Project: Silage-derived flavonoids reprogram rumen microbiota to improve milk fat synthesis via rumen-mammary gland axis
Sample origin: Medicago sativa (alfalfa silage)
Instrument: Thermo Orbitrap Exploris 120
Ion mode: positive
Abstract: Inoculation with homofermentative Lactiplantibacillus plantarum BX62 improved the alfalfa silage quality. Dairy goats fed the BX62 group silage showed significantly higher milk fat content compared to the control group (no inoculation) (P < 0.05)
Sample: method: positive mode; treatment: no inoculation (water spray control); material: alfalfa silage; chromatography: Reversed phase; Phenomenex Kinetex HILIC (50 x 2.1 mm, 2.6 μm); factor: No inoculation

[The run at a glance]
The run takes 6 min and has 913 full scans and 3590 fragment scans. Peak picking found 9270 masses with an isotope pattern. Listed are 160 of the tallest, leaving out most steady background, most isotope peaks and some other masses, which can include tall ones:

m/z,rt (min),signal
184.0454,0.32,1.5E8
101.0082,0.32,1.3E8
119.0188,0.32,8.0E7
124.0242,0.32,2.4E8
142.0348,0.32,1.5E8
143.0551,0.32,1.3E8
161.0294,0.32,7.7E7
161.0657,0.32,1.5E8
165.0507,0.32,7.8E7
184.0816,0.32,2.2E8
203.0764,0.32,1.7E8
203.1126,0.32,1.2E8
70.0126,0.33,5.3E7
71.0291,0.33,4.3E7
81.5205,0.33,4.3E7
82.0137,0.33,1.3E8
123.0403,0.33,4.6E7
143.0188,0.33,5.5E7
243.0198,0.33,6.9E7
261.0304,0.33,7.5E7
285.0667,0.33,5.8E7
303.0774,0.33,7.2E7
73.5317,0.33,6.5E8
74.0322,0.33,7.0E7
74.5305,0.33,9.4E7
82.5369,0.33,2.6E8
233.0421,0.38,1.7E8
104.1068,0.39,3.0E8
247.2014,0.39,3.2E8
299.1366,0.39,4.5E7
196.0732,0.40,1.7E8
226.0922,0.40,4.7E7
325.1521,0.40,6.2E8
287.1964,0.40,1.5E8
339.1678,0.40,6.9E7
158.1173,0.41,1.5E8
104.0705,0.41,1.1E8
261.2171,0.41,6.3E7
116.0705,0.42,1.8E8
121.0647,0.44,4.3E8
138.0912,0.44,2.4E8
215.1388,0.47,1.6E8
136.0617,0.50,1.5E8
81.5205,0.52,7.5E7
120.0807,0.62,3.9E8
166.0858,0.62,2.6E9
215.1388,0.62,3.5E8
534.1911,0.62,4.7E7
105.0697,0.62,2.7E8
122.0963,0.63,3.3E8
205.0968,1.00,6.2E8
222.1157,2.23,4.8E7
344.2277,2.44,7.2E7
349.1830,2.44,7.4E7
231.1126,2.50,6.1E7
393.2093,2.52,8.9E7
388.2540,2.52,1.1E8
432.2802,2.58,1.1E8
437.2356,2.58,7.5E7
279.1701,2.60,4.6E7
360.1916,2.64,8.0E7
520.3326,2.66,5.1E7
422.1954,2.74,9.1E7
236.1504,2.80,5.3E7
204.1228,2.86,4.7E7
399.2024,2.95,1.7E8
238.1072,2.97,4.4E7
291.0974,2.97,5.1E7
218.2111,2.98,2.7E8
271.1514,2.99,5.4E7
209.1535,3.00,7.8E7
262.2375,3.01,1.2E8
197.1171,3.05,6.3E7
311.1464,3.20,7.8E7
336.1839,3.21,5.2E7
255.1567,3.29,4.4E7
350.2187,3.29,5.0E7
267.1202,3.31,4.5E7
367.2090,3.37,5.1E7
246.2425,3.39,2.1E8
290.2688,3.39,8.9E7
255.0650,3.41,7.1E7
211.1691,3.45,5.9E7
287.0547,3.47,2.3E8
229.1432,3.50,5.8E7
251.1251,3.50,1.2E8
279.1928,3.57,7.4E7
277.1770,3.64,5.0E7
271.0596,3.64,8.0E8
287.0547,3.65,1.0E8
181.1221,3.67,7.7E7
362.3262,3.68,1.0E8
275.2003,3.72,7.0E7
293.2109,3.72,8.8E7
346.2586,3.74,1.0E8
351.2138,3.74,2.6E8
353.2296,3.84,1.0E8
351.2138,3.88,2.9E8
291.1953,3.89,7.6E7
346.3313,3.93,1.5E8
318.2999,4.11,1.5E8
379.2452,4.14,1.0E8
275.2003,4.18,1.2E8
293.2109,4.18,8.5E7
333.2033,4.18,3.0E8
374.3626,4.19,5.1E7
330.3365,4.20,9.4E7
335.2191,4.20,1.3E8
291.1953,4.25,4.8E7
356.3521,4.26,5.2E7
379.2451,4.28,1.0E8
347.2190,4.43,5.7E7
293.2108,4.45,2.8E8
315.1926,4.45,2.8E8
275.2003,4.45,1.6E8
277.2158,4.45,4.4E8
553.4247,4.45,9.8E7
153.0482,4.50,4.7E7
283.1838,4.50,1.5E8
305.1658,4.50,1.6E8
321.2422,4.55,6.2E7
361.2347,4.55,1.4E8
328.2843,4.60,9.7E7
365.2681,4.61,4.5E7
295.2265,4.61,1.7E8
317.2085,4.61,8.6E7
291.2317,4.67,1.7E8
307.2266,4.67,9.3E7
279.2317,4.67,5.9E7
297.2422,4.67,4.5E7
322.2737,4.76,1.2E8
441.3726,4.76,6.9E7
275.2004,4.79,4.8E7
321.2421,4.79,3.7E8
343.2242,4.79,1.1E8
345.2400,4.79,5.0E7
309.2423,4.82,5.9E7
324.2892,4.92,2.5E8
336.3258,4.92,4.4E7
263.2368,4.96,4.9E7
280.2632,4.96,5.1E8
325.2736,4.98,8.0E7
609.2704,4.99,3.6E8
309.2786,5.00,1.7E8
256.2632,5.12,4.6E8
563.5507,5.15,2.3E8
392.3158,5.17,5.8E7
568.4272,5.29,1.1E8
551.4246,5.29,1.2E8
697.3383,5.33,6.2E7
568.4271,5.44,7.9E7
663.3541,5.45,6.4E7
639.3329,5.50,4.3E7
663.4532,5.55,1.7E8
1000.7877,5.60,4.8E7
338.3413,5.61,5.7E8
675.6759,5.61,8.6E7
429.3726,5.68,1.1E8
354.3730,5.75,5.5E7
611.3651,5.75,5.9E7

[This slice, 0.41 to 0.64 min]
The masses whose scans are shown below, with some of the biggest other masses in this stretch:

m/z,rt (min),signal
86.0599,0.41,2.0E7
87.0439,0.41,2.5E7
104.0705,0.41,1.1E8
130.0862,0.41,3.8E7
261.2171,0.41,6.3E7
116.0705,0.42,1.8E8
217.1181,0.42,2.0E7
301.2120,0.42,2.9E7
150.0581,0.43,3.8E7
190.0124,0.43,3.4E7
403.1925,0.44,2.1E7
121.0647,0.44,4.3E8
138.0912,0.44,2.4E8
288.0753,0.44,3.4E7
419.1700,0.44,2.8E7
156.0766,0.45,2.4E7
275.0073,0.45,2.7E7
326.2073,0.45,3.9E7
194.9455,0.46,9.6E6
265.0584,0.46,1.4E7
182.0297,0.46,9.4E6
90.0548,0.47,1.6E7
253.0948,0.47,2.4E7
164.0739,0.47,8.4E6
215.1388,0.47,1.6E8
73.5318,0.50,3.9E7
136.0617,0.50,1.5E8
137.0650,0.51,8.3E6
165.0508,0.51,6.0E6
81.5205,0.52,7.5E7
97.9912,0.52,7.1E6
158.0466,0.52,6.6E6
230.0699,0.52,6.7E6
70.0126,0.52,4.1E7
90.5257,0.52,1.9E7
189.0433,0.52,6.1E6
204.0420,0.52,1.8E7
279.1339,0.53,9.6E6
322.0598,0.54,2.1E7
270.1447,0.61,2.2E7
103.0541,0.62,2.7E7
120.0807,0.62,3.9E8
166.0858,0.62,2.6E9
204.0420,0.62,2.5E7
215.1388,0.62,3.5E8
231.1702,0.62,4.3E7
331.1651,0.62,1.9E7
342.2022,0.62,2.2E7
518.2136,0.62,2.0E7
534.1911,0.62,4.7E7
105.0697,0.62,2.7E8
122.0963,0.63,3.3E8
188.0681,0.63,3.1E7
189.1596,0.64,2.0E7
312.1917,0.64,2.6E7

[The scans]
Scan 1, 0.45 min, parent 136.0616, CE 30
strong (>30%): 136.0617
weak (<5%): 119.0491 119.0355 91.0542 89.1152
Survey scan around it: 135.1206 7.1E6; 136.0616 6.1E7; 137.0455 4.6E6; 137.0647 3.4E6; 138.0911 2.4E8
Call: Ion formula probably C5H6N5+.

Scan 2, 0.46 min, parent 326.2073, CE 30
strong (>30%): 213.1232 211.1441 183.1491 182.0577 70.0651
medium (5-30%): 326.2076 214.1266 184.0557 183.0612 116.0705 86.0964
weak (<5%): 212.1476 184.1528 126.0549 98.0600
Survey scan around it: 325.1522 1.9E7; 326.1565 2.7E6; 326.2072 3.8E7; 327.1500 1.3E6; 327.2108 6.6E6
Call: Likely formula C16H27N3O4 ([M+H]+, ion C16H28N3O4+). Estimated probability 1.00.
Peaks:
m/z 70.0651 C4H8N+
m/z 86.0964 C5H12N+
m/z 98.0600 C5H8NO+
m/z 116.0705 C5H10NO2+
m/z 182.0577 C9H10O4+•
m/z 183.1491 C10H19N2O+
m/z 211.1441 C11H19N2O2+
m/z 213.1232 C10H17N2O3+
m/z 326.2076 precursor
Chance of each structure for C16H27N3O4 [M+H]+:
Leu-Pro-Pro, CC(C)CC(N)C(=O)N1CCCC1C(=O)N1CCCC1C(=O)O (24%)
Ile-Pro-Pro, CCC(C)C(N)C(=O)N1CCCC1C(=O)N1CCCC1C(=O)O (23%)
something else (53%)

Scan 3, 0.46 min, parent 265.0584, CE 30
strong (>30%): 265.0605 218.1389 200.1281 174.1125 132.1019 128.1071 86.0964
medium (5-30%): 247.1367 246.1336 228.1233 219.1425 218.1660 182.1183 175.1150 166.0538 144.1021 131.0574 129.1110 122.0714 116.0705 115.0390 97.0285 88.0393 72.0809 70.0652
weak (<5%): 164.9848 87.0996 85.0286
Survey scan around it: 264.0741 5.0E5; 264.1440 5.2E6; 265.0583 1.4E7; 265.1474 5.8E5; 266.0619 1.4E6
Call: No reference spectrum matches. No confident formula. Fragments with one fitting formula: 144.1021 C7H14NO2+, 132.1019 C6H14NO2+, 128.1071 C7H14NO+, 122.0714 C6H8N3+, 116.0705 C5H10NO2+, 115.0390 C5H7O3+, 97.0285 C5H5O2+, 88.0393 C3H6NO2+, 86.0964 C5H12N+, 72.0809 C4H10N+, 70.0652 C4H8N+.

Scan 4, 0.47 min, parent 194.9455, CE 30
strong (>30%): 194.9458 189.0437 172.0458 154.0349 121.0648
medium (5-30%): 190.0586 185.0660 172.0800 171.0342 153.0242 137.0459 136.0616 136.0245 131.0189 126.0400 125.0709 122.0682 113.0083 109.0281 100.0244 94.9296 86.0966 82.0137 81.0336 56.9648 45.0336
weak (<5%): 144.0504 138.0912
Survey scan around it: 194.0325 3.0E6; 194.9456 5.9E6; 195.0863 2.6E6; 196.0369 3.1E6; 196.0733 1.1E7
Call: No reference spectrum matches. No confident formula.

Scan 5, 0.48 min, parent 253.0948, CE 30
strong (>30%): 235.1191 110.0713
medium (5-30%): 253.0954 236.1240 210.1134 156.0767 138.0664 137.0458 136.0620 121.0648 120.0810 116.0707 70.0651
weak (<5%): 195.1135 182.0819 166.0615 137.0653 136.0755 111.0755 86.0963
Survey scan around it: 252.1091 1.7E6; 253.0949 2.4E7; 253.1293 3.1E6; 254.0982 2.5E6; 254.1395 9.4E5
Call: The ion is C10H18KN2O3+. Another ion of the same compound would help confirm this.

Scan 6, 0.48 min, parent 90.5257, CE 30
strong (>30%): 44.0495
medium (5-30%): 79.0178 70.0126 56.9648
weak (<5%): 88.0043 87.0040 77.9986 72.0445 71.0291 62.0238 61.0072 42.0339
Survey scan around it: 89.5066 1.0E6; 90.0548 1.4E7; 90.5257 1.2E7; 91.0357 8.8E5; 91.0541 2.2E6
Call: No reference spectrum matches. No confident formula. The spectrum may be mixed.

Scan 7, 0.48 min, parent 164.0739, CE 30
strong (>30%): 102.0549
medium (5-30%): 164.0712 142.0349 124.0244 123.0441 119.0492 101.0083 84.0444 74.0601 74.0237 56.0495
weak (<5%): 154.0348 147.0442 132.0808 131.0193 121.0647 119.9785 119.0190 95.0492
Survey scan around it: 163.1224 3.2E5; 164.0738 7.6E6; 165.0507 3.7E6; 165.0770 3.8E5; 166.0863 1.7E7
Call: [M]+ of C6H14NO2S, probably S-methylmethionine, C[S+](C)CCC(N)C(=O)O. Estimated probability 0.79.
Peaks:
m/z 56.0495 C3H6N+
m/z 74.0237 C2H4NO2+ (loss of C4H10S)
m/z 74.0601 C3H8NO+ (loss of C3H6OS)
m/z 84.0444 C4H6NO+
m/z 102.0549 C4H8NO2+ (*CCC(N)C(=O)O)
Chance of each structure for C6H14NO2S [M]+:
S-methylmethionine, C[S+](C)CCC(N)C(=O)O (79%)
something else (21%)

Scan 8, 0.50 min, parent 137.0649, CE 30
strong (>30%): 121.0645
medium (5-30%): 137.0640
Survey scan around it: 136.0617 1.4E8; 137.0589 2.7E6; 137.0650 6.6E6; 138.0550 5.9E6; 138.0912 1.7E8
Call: Ion formula probably C5H6N5+. The selected precursor is its M+1 isotope peak.

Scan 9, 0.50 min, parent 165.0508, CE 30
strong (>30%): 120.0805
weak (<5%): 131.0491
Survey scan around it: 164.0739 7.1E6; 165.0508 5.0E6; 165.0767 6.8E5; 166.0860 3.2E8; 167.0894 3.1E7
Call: Probably not a sample metabolite as such: magnesium adduct ion, MgC6H9N2O2+. This scan alone may not settle the call. Estimated probability 0.92.

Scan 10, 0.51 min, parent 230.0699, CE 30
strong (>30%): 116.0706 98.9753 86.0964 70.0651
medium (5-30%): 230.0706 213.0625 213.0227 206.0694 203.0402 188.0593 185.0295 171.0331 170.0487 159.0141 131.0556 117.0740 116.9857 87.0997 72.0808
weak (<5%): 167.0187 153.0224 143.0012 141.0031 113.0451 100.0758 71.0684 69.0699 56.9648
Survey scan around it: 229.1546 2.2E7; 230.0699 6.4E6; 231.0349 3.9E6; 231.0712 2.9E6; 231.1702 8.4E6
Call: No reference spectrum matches. No confident formula. Fragments with one fitting formula: 116.0706 C5H10NO2+, 86.0964 C5H12N+, 72.0808 C4H10N+, 70.0651 C4H8N+.

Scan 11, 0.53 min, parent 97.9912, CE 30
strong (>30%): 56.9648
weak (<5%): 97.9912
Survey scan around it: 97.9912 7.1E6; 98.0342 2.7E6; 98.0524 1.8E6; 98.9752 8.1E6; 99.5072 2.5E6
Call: Likely inorganic or metal-containing ion. Estimated probability 0.80.

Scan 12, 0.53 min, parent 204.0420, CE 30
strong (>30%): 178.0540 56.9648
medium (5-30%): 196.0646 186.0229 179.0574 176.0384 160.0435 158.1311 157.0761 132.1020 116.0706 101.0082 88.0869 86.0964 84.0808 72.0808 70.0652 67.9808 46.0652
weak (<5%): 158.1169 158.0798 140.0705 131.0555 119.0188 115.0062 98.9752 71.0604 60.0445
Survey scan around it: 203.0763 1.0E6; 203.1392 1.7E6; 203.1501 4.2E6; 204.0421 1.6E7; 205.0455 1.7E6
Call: The ion is C9H11KNO2+. Another ion of the same compound would help confirm this. Much of the strong signal is not assigned to this ion.

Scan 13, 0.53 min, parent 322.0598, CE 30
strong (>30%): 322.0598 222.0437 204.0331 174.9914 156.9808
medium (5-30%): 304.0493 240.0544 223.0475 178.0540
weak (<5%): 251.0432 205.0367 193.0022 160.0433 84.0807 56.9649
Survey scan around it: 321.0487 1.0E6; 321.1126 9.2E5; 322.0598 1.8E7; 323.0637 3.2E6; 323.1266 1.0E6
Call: Probably not a sample metabolite as such: calcium adduct ion, CaC13H16NO6+. Estimated probability 0.59.

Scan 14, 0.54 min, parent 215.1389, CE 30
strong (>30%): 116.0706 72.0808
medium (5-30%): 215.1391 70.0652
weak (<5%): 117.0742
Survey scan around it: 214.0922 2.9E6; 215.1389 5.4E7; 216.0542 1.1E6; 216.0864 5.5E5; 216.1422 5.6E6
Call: Neutral formula C10H18N2O3 ([M+H]+); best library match Valylproline, SMILES CC(C)C(N)C(=O)N1CCCC1C(=O)O.
Peaks:
m/z 70.0652 C4H8N+ pyrrolinium (proline/pyrrolidine immonium)
m/z 72.0808 C4H10N+ valine immonium
m/z 116.0706 C5H10NO2+ (*N1CCCC1C(=O)O)
m/z 215.1391 precursor

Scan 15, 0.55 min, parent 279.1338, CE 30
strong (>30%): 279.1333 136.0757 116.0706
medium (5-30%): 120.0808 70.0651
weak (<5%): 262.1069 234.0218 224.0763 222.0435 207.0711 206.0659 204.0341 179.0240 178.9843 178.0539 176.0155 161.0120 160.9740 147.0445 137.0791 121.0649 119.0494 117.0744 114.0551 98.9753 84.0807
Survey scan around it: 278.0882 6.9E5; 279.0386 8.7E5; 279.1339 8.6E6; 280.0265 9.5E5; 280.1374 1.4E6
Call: Neutral formula C14H18N2O4 ([M+H]+); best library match tyrosyl-proline, SMILES NC(Cc1ccc(O)cc1)C(=O)N1CCCC1C(=O)O.
Peaks:
m/z 70.0651 C4H8N+ pyrrolinium (proline/pyrrolidine immonium)
m/z 84.0807 C5H10N+
m/z 114.0551 C5H8NO2+ (*N1CCCC1C(=O)O)
m/z 116.0706 C5H10NO2+ (*N1CCCC1C(=O)O)
m/z 119.0494 C8H7O+
m/z 120.0808 C8H10N+ phenylalanine immonium
m/z 121.0649 C8H9O+
m/z 136.0757 C8H10NO+ tyrosine immonium
m/z 147.0445 C9H7O2+
m/z 262.1069 C14H16NO4+ (loss of NH3)
m/z 279.1333 precursor

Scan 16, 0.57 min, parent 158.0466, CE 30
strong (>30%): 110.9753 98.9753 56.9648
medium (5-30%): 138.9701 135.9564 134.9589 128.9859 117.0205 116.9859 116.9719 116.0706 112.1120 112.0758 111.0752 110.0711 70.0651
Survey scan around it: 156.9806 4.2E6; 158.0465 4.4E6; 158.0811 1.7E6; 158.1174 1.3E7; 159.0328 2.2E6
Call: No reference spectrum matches. No confident formula. Fragments with one fitting formula: 110.0711 C5H8N3+, 70.0651 C4H8N+. The spectrum may be mixed.

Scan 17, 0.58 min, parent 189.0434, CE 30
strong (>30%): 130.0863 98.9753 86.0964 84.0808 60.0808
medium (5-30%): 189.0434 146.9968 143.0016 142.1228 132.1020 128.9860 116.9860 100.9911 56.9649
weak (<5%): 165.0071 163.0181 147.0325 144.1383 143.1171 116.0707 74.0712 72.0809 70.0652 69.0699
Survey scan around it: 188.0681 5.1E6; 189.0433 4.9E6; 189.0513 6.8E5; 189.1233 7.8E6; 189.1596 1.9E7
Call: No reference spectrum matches. No confident formula. Fragments with one fitting formula: 84.0808 C5H10N+. The spectrum may be mixed.

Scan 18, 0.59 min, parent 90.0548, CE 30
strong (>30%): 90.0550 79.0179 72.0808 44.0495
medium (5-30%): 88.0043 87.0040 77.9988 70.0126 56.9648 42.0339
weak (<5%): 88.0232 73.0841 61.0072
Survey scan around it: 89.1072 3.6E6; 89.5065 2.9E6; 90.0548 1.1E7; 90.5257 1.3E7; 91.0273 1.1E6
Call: Likely formula C3H7NO2 ([M+H]+, ion C3H8NO2+). Much of the strong signal is not assigned to this ion. The spectrum may be mixed.

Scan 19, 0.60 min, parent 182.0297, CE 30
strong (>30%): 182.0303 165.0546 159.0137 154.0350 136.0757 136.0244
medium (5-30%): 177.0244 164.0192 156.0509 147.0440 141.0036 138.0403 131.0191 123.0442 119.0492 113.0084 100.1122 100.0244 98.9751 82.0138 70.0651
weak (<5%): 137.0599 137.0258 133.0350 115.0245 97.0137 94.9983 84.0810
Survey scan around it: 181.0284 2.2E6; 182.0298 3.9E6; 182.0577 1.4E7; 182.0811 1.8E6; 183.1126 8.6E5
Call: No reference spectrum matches. No confident formula. Precursor loses CO to 154.0350, CH2O2 to 136.0244. The spectrum may be mixed.

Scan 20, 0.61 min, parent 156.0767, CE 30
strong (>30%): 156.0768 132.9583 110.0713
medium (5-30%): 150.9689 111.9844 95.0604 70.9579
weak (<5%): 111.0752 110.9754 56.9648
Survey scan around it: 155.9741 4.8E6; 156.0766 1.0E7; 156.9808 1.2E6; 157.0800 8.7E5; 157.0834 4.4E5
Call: The ion is C6H10N3O2+. May be an in-source fragment. Estimated probability 1.00.
Peaks:
m/z 95.0604 C5H7N2+ (loss of CH3NO2)
m/z 110.0713 C5H8N3+ (loss of CH2O2)
m/z 156.0768 precursor

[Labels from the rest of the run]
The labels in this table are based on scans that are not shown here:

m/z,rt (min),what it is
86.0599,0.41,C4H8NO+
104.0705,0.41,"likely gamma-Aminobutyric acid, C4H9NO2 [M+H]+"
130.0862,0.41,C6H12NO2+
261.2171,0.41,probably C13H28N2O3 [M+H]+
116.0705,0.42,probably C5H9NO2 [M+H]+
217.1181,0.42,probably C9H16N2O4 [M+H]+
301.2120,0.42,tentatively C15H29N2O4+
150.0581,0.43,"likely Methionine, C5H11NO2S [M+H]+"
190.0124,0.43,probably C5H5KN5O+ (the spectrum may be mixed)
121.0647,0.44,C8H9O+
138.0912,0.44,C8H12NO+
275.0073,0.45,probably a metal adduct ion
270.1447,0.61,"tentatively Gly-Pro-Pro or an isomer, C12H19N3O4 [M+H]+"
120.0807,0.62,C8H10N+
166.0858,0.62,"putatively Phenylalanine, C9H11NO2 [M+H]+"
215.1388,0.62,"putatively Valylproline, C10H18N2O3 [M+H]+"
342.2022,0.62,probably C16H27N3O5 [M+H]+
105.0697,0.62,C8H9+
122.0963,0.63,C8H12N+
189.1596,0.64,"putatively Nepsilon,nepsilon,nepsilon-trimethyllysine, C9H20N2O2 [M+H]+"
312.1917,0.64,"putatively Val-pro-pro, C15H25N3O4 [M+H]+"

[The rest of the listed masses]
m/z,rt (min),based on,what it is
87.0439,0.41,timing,probably [M+H-NH3]+ of the molecule that gives 104.0705 (likely gamma-Aminobutyric acid)
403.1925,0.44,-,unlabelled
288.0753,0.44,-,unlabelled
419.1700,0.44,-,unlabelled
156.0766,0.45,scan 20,C6H10N3O2+
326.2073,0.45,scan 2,probably C16H27N3O4 [M+H]+
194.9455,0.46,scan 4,unlabelled
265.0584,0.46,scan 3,unlabelled
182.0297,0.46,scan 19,unlabelled
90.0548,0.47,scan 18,probably C3H7NO2 [M+H]+ (the spectrum may be mixed)
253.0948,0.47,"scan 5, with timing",probably [M+K]+ of the molecule that gives 215.1388 (putatively Valylproline)
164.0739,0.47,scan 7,"likely S-methylmethionine, C6H14NO2S [M]+"
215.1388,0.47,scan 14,"putatively Valylproline, C10H18N2O3 [M+H]+"
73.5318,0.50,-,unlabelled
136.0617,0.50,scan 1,tentatively C5H6N5+
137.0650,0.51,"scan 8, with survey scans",probably an isotope peak of 136.0617
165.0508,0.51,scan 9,probably a magnesium adduct ion
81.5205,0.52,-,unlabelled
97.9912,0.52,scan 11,probably an inorganic or metal-containing ion
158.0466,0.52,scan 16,unlabelled
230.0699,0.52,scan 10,unlabelled
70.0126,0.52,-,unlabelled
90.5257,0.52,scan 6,unlabelled
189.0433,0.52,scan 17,unlabelled
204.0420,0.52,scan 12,probably C9H11KNO2+ (the spectrum may be mixed)
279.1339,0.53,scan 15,"putatively tyrosyl-proline, C14H18N2O4 [M+H]+"
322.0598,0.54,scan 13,probably a calcium adduct ion
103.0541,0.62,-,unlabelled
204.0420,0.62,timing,probably [M+K]+ of the molecule that gives 166.0858 (putatively Phenylalanine)
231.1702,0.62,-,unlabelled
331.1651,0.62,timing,probably [2M+H]+ of the molecule that gives 166.0858 (putatively Phenylalanine)
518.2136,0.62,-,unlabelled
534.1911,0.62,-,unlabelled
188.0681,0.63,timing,probably [M+Na]+ of the molecule that gives 166.0858 (putatively Phenylalanine)

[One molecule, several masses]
- At 0.41 min, 2 masses probably come from one molecule, likely gamma-Aminobutyric acid (C4H9NO2): 104.0705 [M+H]+ and 87.0439 [M+H-NH3]+.
- At 0.47 min, 2 masses probably come from one molecule, putatively Valylproline (C10H18N2O3): 215.1388 [M+H]+ and 253.0948 [M+K]+.
- At 0.62 min, 4 masses probably come from one molecule, putatively Phenylalanine (C9H11NO2): 166.0858 [M+H]+, 188.0681 [M+Na]+, 204.0420 [M+K]+ and 331.1651 [2M+H]+.